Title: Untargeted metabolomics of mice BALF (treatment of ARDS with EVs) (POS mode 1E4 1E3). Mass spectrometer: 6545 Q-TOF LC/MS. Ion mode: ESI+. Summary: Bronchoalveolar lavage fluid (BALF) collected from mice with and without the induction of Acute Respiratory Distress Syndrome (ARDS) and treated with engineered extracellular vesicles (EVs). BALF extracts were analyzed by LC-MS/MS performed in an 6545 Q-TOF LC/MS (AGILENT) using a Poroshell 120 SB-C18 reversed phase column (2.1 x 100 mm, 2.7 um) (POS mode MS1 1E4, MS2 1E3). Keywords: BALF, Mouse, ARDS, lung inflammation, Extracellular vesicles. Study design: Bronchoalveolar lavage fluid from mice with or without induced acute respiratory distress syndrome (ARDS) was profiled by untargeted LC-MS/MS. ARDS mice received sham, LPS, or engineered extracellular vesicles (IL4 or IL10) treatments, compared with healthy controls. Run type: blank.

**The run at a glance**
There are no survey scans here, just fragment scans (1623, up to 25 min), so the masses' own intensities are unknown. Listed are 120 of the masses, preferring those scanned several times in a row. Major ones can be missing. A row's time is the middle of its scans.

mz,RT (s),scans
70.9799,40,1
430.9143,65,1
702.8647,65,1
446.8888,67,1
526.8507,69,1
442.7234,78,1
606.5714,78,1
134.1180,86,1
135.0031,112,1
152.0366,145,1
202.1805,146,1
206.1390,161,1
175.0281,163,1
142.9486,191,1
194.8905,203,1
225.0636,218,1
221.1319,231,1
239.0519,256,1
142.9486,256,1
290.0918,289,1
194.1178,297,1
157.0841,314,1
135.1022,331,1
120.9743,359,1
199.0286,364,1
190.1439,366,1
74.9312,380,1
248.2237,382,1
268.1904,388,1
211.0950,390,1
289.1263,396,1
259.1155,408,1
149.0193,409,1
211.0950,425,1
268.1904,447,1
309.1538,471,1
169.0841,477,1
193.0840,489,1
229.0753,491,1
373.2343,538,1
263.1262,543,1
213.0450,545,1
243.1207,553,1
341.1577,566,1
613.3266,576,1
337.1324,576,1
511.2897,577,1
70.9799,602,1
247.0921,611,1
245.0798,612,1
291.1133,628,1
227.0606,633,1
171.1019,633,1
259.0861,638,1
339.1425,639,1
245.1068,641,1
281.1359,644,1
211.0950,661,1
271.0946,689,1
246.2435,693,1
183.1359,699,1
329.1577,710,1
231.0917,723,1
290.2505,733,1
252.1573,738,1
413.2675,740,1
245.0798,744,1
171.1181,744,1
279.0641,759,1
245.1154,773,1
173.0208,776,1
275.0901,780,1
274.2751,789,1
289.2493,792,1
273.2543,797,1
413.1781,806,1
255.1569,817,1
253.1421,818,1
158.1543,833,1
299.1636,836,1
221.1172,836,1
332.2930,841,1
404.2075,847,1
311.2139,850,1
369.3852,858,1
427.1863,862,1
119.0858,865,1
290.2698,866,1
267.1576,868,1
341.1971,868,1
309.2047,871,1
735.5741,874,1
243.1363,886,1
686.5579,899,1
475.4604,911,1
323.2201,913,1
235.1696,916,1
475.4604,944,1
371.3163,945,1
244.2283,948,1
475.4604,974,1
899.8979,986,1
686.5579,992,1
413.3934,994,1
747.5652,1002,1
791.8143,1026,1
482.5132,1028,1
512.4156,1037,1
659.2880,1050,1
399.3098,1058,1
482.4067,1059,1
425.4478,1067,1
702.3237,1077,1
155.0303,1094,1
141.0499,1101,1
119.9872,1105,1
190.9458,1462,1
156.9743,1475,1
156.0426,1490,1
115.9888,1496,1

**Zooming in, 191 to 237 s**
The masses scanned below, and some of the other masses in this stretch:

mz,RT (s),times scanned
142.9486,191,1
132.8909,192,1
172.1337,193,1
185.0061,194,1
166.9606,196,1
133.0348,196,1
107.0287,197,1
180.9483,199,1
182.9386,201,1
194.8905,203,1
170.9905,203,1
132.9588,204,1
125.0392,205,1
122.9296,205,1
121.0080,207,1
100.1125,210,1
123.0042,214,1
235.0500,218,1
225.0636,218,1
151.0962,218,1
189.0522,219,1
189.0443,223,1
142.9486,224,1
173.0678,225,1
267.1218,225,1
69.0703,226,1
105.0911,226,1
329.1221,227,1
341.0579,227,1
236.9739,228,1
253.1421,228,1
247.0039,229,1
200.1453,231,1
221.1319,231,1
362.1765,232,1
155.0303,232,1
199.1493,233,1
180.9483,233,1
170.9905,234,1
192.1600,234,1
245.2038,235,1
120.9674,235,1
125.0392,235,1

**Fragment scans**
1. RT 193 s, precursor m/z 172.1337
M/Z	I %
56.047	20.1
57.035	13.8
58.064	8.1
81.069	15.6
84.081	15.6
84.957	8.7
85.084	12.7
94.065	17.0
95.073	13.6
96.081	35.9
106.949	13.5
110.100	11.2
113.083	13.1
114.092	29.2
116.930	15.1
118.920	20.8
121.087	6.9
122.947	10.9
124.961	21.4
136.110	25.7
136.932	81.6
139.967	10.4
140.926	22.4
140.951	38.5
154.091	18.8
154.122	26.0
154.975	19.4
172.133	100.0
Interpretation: C9H18NO2+; most likely C9H17NO2 as [M+H]+. No structure assigned.

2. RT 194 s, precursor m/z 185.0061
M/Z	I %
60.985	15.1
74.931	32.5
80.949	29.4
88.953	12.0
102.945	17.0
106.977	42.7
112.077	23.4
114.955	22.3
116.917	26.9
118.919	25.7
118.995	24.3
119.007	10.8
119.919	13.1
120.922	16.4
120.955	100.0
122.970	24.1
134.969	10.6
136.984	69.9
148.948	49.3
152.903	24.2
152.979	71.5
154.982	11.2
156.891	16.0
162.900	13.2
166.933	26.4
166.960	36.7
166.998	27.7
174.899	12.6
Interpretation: Likely inorganic or metal-containing ion. A better scan would help confirm this. (p = 0.78)

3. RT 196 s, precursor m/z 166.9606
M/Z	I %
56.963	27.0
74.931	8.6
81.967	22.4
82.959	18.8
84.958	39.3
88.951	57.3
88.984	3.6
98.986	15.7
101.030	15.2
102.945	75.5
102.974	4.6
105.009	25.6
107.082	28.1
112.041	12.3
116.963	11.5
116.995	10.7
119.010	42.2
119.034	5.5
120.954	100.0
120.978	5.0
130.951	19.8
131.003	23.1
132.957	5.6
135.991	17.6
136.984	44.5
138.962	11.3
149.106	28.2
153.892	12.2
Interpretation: Likely inorganic or metal-containing ion. A better scan would help confirm this. (p = 0.78)

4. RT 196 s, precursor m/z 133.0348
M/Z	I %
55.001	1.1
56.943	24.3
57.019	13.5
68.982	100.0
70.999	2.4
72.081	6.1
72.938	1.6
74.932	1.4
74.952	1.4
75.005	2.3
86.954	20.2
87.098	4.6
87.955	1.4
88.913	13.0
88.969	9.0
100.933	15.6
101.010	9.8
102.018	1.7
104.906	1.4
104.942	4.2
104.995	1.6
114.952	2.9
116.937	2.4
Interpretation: Likely magnesium adduct ion: MgC3H9O4+. (p = 0.74)

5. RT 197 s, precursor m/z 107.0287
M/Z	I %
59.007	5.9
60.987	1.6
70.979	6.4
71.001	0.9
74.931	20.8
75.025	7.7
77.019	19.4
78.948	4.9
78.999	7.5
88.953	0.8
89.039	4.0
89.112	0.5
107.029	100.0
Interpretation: Losses from the precursor: CH2O to 77.019.

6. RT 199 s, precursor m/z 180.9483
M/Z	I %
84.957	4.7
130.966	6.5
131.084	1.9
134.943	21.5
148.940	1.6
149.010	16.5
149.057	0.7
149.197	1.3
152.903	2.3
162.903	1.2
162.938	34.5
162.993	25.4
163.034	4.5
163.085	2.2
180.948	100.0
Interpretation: Likely inorganic or metal-containing ion. (p = 0.80)

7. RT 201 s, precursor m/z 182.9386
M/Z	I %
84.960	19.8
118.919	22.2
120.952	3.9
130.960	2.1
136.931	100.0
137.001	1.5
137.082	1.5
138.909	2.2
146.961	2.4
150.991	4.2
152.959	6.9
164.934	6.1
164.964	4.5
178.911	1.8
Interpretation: Likely inorganic or metal-containing ion. (p = 0.80)

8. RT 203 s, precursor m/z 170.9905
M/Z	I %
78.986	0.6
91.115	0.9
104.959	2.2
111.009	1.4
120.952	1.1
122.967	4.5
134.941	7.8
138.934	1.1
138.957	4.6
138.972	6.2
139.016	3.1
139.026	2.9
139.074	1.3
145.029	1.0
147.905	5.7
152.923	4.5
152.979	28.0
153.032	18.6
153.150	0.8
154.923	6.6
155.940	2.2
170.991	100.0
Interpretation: Composition C4H4NaO6+; not identified further. A better scan would help confirm this.

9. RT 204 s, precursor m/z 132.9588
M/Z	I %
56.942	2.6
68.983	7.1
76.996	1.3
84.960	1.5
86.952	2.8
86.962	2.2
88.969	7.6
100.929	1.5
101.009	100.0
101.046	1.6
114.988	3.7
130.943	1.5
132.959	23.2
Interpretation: Likely inorganic or metal-containing ion. A better scan would help confirm this. (p = 0.77)

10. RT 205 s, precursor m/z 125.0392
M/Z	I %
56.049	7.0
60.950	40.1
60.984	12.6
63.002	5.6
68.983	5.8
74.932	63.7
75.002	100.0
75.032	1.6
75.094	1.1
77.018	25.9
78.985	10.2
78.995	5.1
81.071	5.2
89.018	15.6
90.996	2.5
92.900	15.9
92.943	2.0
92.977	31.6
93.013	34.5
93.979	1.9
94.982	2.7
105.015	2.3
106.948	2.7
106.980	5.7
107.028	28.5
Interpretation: Likely aluminium adduct ion: AlC2H10O4+. A better scan would help confirm this. (p = 0.77)

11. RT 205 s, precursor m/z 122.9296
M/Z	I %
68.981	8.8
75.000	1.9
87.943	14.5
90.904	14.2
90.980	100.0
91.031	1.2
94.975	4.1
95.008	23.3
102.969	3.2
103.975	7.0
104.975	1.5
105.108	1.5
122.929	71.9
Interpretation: Likely inorganic or metal-containing ion. (p = 0.80)

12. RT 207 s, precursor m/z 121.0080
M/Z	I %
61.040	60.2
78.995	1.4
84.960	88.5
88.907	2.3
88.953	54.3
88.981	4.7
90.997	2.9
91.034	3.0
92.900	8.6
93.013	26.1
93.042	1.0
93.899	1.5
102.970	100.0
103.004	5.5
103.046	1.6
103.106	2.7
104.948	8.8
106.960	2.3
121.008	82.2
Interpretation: Likely inorganic or metal-containing ion. (p = 0.80)

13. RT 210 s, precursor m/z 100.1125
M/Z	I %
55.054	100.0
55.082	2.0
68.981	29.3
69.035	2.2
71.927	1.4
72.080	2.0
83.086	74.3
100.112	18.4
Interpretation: Composition C6H14N+; not identified further. A better scan would help confirm this. (p = 0.98).
Peak assignments: 100.112 = precursor; 83.086 = C6H11+ loss of NH3; 55.054 = C4H7+ loss of C2H7N

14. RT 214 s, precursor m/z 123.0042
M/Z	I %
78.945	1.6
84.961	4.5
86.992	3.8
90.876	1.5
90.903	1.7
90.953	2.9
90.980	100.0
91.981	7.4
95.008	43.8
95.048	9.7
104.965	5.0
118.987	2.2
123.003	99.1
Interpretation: Likely inorganic or metal-containing ion. (p = 0.80)

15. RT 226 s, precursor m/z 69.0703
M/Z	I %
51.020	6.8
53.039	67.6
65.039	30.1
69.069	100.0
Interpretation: Composition C5H9+; not identified further. (p = 1.00).
Peak assignments: 69.069 = precursor; 53.039 = C4H5+ loss of CH4

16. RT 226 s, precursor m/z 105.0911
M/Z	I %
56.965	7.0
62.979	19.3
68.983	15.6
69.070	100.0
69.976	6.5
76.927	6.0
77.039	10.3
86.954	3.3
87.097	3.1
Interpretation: Tentative composition C5H13O2+. A better scan would help confirm this. (p = 0.69).
Ranked candidates for C5H12O2 [M+H]+: neopentyl glycol, CC(C)(CO)CO (0.20); not listed (0.80)
Peak assignments: 69.070 = C5H9+ loss of 2 H2O

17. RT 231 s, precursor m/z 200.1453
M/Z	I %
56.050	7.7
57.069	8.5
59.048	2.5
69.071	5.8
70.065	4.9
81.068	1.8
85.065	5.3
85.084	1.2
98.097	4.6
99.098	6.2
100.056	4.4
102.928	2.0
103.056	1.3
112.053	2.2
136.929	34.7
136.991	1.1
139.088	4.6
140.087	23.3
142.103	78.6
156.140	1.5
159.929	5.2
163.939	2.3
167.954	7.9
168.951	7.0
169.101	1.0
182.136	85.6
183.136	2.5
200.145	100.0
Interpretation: [M+H]+ of C9H18BNO3. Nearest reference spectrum Triisopropanolamine borate, O1B2OC(C)CN(CC1C)CC(C)O2; the fit is partial, so an isomer is as likely.

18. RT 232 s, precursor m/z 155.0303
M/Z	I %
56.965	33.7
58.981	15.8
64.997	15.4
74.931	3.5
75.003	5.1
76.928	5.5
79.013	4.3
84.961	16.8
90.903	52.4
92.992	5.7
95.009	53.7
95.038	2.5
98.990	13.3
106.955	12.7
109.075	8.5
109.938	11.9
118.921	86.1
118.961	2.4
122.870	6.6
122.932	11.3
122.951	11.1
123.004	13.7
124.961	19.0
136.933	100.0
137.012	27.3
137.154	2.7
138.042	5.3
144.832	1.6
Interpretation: Likely inorganic or metal-containing ion. A better scan would help confirm this. (p = 0.78)

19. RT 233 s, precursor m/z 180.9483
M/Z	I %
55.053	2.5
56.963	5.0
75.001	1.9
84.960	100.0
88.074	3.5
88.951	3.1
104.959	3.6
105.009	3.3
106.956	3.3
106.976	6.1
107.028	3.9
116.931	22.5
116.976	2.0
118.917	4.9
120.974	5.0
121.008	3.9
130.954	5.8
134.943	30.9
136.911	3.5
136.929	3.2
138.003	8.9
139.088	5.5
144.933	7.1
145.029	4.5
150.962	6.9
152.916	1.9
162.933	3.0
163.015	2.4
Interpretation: Likely inorganic or metal-containing ion. (p = 0.80)

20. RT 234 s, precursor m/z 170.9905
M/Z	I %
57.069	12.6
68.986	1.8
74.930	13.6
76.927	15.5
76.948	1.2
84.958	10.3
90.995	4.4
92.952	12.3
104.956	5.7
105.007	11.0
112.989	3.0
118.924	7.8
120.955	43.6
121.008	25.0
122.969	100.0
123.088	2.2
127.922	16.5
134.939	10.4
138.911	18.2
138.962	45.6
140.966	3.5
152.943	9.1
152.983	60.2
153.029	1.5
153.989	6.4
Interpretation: Likely inorganic or metal-containing ion. (p = 0.80)

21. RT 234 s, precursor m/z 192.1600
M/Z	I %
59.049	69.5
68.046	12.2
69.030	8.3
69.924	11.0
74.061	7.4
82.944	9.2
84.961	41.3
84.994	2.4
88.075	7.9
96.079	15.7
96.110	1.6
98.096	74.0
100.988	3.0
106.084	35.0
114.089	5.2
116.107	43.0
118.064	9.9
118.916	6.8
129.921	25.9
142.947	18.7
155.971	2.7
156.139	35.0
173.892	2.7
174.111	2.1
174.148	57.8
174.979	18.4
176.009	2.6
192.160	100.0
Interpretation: [M+H]+ of C9H21NO3; best candidate, uncertain: Triisopropanolamine, CC(O)CN(CC(C)O)CC(C)O. (p = 0.61).
Ranked candidates for C9H21NO3 [M+H]+: Triisopropanolamine, CC(O)CN(CC(C)O)CC(C)O (0.61); not listed (0.39)
Peak assignments: 192.160 = precursor; 174.148 = C9H20NO2+ loss of H2O; 156.139 = C9H18NO+ loss of 2 H2O; 116.107 = C6H14NO+ loss of C3H8O2; 98.096 = C6H12N+; 88.075 = C4H10NO+; 74.061 = C3H8NO+; 59.049 = C3H7O+

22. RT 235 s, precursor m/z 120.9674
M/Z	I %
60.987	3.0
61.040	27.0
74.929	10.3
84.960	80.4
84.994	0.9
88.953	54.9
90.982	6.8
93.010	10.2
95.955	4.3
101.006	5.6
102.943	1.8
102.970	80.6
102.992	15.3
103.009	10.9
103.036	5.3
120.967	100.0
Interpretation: Likely inorganic or metal-containing ion. (p = 0.80)

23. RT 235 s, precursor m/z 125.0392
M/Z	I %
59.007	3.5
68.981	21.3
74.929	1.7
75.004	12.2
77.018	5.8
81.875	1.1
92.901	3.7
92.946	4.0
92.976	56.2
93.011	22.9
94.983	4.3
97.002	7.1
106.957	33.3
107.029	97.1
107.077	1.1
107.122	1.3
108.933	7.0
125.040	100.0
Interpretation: Likely aluminium adduct ion: AlC2H10O4+. (p = 0.79)

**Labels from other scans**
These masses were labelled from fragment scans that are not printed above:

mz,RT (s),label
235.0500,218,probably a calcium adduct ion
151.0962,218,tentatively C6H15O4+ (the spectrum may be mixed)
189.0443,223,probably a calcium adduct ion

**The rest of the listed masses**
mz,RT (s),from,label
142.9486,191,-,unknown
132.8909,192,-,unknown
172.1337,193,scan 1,probably C9H17NO2 [M+H]+
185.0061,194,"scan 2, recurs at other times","probably an inorganic or metal-containing ion (perhaps background, or a peak's tail)"
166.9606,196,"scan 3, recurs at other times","probably an inorganic or metal-containing ion (perhaps background, or a peak's tail)"
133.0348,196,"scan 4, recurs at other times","probably a magnesium adduct ion (perhaps background, or a peak's tail)"
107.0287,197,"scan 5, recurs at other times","unknown (perhaps background, or a peak's tail)"
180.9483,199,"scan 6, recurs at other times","probably an inorganic or metal-containing ion (perhaps background, or a peak's tail)"
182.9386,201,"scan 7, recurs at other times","probably an inorganic or metal-containing ion (perhaps background, or a peak's tail)"
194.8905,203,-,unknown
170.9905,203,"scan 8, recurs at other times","probably C4H4NaO6+ (perhaps background, or a peak's tail)"
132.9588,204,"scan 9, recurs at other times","probably an inorganic or metal-containing ion (perhaps background, or a peak's tail)"
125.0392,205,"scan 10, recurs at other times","probably an aluminium adduct ion (perhaps background, or a peak's tail)"
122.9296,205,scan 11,probably an inorganic or metal-containing ion
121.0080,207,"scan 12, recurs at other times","probably an inorganic or metal-containing ion (perhaps background, or a peak's tail)"
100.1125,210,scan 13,probably C6H14N+
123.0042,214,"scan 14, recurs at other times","probably an inorganic or metal-containing ion (perhaps background, or a peak's tail)"
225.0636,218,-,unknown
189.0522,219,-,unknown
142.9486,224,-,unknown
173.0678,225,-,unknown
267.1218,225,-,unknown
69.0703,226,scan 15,C5H9+
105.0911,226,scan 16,tentatively C5H13O2+
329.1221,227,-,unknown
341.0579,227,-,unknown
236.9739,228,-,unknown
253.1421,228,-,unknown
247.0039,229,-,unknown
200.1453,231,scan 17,"tentatively Triisopropanolamine borate or an isomer, C9H18BNO3 [M+H]+, usually a lab contaminant"
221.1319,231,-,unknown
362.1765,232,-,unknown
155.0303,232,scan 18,probably an inorganic or metal-containing ion
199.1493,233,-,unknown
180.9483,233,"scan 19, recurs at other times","probably an inorganic or metal-containing ion (perhaps background, or a peak's tail)"
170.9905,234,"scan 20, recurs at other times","probably an inorganic or metal-containing ion (perhaps background, or a peak's tail)"
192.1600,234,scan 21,"tentatively Triisopropanolamine, C9H21NO3 [M+H]+, usually a lab contaminant"
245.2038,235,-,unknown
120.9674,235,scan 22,probably an inorganic or metal-containing ion
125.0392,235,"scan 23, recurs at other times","probably an aluminium adduct ion (perhaps background, or a peak's tail)"